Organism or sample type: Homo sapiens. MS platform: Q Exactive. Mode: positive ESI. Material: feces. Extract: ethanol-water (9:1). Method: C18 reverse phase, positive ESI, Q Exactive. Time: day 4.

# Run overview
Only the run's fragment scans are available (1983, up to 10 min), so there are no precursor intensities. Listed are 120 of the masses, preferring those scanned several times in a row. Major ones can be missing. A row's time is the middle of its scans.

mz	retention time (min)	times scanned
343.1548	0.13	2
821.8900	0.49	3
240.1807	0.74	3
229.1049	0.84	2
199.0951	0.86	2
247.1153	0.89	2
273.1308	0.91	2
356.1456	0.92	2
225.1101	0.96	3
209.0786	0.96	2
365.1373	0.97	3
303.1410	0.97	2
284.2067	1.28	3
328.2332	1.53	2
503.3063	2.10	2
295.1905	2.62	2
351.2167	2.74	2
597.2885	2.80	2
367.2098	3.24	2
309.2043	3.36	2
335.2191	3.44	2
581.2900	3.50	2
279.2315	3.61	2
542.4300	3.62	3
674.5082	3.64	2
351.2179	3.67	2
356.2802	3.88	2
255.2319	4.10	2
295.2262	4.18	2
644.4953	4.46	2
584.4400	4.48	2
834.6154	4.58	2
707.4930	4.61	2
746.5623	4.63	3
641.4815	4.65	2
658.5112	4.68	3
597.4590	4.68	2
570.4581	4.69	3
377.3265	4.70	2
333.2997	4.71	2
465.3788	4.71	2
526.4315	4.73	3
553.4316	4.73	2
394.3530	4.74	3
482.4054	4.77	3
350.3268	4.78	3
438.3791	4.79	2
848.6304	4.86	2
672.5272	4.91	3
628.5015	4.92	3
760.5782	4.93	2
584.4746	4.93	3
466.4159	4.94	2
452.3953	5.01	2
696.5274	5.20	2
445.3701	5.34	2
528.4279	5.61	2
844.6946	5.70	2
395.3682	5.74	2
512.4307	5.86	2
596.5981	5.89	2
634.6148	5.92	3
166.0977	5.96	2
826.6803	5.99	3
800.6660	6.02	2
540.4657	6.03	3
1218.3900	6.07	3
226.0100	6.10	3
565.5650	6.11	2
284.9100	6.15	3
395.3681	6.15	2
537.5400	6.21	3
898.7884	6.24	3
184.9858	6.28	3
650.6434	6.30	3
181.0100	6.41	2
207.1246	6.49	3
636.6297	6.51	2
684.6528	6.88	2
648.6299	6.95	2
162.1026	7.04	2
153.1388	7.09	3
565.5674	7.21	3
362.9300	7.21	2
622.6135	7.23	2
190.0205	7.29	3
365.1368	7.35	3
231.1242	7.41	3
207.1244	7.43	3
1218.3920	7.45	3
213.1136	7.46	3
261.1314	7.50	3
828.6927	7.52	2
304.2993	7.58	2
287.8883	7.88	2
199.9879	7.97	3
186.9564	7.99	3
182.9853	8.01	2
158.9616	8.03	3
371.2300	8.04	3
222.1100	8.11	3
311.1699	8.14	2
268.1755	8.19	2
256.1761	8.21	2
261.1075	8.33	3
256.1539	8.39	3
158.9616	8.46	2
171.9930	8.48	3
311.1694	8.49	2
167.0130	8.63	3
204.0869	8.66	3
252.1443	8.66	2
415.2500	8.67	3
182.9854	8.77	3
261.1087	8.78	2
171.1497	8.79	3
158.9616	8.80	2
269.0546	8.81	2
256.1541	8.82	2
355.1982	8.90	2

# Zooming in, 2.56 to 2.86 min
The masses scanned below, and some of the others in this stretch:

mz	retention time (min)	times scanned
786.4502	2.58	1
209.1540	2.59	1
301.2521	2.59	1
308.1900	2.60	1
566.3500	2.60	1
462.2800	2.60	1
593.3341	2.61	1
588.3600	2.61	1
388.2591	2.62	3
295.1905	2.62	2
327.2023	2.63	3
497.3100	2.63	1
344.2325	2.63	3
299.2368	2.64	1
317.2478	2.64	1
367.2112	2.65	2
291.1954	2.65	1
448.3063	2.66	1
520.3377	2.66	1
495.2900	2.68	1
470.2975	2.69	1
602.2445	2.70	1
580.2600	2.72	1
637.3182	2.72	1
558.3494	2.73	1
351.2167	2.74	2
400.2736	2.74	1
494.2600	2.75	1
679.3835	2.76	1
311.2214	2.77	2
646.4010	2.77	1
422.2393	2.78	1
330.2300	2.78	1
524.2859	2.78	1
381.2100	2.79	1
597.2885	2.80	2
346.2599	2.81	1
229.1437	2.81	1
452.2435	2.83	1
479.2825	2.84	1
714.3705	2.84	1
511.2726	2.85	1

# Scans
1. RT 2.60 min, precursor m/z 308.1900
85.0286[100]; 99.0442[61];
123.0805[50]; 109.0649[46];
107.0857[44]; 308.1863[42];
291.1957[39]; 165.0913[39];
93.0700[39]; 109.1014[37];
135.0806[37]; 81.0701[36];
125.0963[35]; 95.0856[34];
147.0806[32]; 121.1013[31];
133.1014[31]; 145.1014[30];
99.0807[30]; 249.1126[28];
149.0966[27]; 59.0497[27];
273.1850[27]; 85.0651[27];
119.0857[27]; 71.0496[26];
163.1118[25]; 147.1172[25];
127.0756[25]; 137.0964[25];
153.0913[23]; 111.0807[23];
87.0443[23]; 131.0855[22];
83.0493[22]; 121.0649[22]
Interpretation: Small ions: 109.1014 C8H13+, 107.0857 C8H11+, 93.0700 C7H9+, 85.0286 C4H5O2+, 81.0701 C6H9+. Ranked ion formulas (unconfirmed): C14H30NO4S+, score 0.17.

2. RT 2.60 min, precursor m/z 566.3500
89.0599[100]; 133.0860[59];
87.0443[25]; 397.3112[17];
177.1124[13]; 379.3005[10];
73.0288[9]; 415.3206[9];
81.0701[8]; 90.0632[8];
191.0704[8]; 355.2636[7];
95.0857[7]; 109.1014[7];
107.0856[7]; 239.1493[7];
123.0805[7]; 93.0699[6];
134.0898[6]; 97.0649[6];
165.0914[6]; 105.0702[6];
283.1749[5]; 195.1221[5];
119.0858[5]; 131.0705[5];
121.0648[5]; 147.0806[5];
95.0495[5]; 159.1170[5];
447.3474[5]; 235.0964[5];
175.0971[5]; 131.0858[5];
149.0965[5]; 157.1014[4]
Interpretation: Tentative composition C26H52N3O8S+. This ion alone may not settle the call. Estimated probability 0.67.

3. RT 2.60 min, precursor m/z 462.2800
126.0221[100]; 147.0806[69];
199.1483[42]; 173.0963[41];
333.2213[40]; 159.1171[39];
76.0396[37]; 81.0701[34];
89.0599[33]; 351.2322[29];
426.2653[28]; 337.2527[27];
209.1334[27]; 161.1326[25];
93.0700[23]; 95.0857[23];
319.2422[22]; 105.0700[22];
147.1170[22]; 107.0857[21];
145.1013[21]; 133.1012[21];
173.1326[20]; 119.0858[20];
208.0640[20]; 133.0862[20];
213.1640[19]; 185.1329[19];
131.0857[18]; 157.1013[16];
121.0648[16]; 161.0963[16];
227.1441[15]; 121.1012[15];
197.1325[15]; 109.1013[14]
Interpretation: Small ions: 161.1326 C12H17+, 159.1171 C12H15+, 89.0599 C4H9O2+, 81.0701 C6H9+, 76.0396 C2H6NO2+.

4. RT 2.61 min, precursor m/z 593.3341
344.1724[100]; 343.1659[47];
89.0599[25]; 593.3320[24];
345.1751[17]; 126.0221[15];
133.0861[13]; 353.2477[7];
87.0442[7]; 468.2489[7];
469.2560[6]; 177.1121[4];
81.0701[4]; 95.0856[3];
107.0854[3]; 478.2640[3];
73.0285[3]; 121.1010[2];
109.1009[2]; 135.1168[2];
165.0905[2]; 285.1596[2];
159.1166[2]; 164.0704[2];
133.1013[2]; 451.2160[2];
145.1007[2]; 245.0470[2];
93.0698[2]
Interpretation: C33H45N4O6+; most likely C33H44N4O6 as [M+H]+. No structure assigned. Estimated probability 0.91.
Possible structures for C33H44N4O6 [M+H]+ (probability): 53% Urobilinogen, CCC1=C(C)C(Cc2[nH]c(Cc3[nH]c(CC4NC(=O)C(C)=C4CC)c(C)c3CCC(=O)O)c(CCC(=O)O)c2C)NC1=O; 8% CCC=C(C)C(CC1=NC(=Cc2[nH]c(CC3NC(=O)C(C)=C3CC)c(C)c2CCC(=O)O)C(CCC(=O)O)=C1C)NC=O; 4% CCC1=C(C)C(Cc2[nH]c(Cc3[nH]c(CC4NC(=O)C(CC)=C4C)c(C)c3CCC(=O)O)c(CCC(=O)O)c2C)NC1=O; 35% other

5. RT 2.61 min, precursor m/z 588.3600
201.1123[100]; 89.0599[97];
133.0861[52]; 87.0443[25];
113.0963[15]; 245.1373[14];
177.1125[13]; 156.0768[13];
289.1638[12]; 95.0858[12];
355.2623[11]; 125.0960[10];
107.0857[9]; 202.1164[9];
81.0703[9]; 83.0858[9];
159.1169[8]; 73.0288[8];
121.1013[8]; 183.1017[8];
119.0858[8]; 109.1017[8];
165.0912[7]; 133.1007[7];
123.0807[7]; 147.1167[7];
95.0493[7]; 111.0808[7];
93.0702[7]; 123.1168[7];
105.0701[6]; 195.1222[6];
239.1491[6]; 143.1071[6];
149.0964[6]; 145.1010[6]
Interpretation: Small ions: 107.0857 C8H11+, 95.0858 C7H11+, 89.0599 C4H9O2+, 87.0443 C4H7O2+, 81.0703 C6H9+.

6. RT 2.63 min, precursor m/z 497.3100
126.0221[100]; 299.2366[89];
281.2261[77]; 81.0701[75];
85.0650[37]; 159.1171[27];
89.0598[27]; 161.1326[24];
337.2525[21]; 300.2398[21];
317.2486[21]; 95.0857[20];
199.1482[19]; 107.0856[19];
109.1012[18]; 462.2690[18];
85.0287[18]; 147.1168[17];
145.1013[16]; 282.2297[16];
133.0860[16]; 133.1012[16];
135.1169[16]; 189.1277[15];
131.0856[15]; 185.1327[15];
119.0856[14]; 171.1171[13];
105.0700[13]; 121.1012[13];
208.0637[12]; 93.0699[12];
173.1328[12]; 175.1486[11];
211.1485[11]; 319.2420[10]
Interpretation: Precursor loses C6H12O6 to 317.2486. C27H45O8+; most likely C27H44O8 as [M+H]+. No structure assigned. Estimated probability 0.76. Likely class: Steroids and steroid derivatives.

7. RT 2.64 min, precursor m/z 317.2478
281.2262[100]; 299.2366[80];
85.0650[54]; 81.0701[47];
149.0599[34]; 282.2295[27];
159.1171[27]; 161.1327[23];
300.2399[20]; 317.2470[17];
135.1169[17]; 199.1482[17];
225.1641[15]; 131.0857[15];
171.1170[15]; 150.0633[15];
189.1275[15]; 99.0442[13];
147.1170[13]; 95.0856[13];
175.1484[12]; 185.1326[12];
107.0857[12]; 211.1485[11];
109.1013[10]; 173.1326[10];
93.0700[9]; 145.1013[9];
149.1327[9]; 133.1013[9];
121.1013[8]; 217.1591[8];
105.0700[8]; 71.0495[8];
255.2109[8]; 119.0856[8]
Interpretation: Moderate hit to pregnenolone, CC(=O)C1CCC2C3CC=C4CC(O)CCC4(C)C3CCC12C; C21H32O2 as [M+H]+. The formula is firmer than the structure. (Lipids and lipid-like molecules > Steroids and steroid derivatives)

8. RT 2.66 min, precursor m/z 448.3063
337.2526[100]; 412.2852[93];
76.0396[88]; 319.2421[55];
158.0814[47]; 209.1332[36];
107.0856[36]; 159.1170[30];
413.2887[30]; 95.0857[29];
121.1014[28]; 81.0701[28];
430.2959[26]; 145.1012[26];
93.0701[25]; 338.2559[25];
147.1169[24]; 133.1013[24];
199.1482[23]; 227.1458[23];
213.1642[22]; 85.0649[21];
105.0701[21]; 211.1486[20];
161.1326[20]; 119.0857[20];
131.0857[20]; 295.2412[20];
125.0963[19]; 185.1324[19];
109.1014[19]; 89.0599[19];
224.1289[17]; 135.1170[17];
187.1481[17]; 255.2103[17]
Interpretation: Fragments: 412.2852 C26H38NO3+, 337.2526 C24H33O+. The ion is C26H42NO5+. Estimated probability 1.00. Likely class: Steroids and steroid derivatives.

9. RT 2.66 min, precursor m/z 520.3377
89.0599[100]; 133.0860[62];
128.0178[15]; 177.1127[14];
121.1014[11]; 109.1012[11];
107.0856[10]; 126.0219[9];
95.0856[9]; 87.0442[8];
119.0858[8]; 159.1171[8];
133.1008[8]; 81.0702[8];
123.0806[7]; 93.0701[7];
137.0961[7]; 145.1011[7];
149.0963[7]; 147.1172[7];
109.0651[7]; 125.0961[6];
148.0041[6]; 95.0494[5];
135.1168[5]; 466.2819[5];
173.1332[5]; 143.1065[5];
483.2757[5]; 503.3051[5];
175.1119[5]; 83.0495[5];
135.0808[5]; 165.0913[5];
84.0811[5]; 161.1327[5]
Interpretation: Small ions: 121.1014 C9H13+, 109.1012 C8H13+, 107.0856 C8H11+, 95.0856 C7H11+, 89.0599 C4H9O2+. Ranked ion formulas (unconfirmed): C28H46N3O6+, score 0.13.

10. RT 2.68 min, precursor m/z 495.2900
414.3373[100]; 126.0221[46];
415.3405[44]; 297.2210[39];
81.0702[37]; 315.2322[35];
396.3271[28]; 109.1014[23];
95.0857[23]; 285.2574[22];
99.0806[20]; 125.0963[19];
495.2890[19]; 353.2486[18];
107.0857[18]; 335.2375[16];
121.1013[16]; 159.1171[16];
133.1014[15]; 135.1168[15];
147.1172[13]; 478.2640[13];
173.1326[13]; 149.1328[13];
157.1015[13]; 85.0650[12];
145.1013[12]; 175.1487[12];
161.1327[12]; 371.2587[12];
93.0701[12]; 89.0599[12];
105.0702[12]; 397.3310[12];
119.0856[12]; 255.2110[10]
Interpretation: Precursor loses NH3 to 478.2640. Small ions: 121.1013 C9H13+, 109.1014 C8H13+, 107.0857 C8H11+, 95.0857 C7H11+, 81.0702 C6H9+.

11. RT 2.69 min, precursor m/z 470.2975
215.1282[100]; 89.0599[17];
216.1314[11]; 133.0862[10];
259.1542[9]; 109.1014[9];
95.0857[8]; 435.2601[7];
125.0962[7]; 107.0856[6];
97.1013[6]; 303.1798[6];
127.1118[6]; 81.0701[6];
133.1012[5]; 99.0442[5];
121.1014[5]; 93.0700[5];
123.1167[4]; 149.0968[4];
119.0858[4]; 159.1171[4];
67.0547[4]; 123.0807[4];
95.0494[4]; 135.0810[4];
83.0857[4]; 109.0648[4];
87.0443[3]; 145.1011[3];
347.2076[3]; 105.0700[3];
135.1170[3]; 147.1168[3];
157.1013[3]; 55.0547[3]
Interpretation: C21H44NO10+; most likely C21H40O10 as [M+NH4]+. No structure assigned. Estimated probability 0.91.
Possible structures for C21H40O10 [M+NH4]+ (probability): 19% O=C(O)CCCCCCCC(=O)OCCOCCOCCOCCOCCOCCO (in silico); 81% other

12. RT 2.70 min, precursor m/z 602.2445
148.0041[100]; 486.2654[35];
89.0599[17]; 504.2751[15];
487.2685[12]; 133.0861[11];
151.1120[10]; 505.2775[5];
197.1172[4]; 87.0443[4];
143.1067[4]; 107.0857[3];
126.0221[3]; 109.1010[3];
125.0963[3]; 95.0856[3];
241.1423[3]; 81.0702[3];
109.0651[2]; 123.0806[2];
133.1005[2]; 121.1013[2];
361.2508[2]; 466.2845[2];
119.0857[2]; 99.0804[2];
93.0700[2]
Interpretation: Likely taurodeoxycholic acid 3-sulfate, CC(CCC(=O)NCCS(=O)(=O)O)C1CCC2C3CCC4CC(OS(=O)(=O)O)CCC4(C)C3CC(O)C12C or a close isomer (C26H45NO9S2, [M+Na]+). Estimated probability 0.75. Likely class: Steroids and steroid derivatives. A better scan would help confirm this.

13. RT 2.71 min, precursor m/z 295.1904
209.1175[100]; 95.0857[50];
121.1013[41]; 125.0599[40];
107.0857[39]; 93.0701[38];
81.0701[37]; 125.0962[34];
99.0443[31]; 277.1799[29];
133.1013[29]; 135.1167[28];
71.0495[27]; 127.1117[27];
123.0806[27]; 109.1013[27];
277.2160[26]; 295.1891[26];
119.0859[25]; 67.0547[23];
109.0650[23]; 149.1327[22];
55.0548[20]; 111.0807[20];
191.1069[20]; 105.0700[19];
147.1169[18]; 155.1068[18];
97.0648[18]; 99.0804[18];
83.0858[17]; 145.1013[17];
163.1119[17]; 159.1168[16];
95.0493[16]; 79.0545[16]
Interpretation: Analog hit: FA 18:3;O2 | [M+H-H2O]+ | delta +1.9793 | +O -CH2. Ion formula C17H27O4+. The scaffold is a hypothesis.

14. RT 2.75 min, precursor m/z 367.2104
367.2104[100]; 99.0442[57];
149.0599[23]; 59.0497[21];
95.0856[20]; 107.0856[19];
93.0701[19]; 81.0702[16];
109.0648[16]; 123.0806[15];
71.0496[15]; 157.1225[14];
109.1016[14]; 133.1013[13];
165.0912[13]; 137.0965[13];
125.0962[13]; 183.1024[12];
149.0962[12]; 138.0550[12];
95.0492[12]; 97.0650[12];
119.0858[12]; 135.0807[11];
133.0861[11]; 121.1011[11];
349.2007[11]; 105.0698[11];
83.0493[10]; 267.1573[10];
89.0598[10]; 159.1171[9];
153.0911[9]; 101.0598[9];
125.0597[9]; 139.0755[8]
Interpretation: Precursor loses H2O to 349.2007. Tentative composition C20H31O6+. A better scan would help confirm this. Estimated probability 0.80.

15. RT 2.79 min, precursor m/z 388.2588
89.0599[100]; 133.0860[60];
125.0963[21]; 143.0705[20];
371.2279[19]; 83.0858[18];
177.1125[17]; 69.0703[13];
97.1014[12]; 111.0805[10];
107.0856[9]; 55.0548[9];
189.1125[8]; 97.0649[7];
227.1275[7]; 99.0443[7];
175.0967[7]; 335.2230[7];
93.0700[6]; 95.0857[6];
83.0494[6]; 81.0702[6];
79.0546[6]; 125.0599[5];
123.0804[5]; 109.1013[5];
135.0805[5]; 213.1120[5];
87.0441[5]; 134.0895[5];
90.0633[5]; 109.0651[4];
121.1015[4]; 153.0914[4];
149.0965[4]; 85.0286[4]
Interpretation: Small ions: 107.0856 C8H11+, 97.1014 C7H13+, 89.0599 C4H9O2+, 83.0858 C6H11+, 69.0703 C5H9+. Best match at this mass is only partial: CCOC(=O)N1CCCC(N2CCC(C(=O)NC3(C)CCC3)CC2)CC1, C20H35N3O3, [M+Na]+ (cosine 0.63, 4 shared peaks).

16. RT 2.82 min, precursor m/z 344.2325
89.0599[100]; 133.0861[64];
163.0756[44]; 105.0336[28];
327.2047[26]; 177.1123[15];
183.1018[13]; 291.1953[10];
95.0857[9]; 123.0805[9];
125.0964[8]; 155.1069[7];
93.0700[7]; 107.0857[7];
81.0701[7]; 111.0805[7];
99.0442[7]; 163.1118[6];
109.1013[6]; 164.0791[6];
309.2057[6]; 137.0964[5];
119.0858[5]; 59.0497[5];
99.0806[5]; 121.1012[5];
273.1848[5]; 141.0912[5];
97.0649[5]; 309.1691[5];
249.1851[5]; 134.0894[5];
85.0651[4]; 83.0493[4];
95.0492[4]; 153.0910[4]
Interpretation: Precursor loses NH3 to 327.2047. Small ions: 107.0857 C8H11+, 95.0857 C7H11+, 93.0700 C7H9+, 89.0599 C4H9O2+, 81.0701 C6H9+.

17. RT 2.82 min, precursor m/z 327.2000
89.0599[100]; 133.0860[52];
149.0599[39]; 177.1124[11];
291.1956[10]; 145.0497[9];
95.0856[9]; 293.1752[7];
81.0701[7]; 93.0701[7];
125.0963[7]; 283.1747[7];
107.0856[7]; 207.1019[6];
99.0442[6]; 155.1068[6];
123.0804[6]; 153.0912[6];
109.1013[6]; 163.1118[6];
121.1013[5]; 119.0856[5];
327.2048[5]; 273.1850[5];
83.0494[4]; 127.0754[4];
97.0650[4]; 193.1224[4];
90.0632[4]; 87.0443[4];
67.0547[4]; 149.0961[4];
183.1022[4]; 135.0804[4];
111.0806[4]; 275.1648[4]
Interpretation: Fragment formulas: 149.0599 C9H9O2+, 89.0599 C4H9O2+. [M+H]+ of C14H30O8; best candidate, uncertain: heptaethylene glycol, OCCOCCOCCOCCOCCOCCOCCO. Estimated probability 0.56.
Possible structures for C14H30O8 [M+H]+ (probability): 56% heptaethylene glycol, OCCOCCOCCOCCOCCOCCOCCO; 44% other

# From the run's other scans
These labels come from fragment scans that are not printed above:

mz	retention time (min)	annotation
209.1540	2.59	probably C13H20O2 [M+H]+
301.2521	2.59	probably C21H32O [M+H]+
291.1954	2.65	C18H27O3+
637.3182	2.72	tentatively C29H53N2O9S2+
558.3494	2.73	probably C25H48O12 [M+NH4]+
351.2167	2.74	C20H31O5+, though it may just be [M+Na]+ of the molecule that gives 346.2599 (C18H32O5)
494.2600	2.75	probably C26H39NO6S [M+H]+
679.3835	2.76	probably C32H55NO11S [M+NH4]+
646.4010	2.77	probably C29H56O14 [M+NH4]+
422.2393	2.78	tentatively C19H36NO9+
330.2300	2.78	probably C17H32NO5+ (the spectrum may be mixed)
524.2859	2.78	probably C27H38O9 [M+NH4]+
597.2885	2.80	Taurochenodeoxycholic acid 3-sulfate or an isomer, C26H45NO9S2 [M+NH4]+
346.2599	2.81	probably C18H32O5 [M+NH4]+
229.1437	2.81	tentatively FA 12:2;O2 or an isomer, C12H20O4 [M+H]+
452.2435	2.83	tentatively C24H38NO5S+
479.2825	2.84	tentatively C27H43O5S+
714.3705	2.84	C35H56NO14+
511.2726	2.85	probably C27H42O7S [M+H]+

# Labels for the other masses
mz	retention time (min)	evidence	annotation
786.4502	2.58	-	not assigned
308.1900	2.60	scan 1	not assigned
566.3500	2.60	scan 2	tentatively C26H52N3O8S+
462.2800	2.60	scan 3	not assigned
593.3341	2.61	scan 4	probably C33H44N4O6 [M+H]+
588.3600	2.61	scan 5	not assigned
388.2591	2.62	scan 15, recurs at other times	not assigned (perhaps background, or a peak's tail)
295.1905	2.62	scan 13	C17H27O4+
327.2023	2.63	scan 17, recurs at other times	tentatively heptaethylene glycol, C14H30O8 [M+H]+, usually a lab contaminant (perhaps background, or a peak's tail)
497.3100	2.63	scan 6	probably C27H44O8 [M+H]+
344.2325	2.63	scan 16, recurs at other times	not assigned (perhaps background, or a peak's tail)
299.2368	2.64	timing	probably [M+H-H2O]+ of the molecule that gives 317.2478 (tentatively pregnenolone or an isomer)
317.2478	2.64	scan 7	tentatively pregnenolone or an isomer, C21H32O2 [M+H]+
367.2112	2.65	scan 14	tentatively C20H31O6+
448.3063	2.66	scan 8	C26H42NO5+
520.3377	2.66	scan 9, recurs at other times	not assigned (perhaps background, or a peak's tail)
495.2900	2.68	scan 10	not assigned
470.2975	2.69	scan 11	probably C21H40O10 [M+NH4]+
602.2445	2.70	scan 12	likely taurodeoxycholic acid 3-sulfate or an isomer, C26H45NO9S2 [M+Na]+
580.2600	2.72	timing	probably [M+H]+ of the molecule that gives 602.2445 (likely taurodeoxycholic acid 3-sulfate or an isomer)
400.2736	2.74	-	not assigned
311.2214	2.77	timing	probably [M+H-H2O]+ of the molecule that gives 346.2599 (C18H32O5)
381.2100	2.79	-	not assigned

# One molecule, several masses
- At 2.64 min, 2 masses probably come from one molecule, tentatively pregnenolone or an isomer (C21H32O2): 317.2478 [M+H]+ and 299.2368 [M+H-H2O]+.
- At 2.70 min, 2 masses probably come from one molecule, likely taurodeoxycholic acid 3-sulfate or an isomer (C26H45NO9S2): 602.2445 [M+Na]+ and 580.2600 [M+H]+.
- At 2.81 min, 2 masses probably come from one molecule, C18H32O5: 346.2599 [M+NH4]+ and 311.2214 [M+H-H2O]+.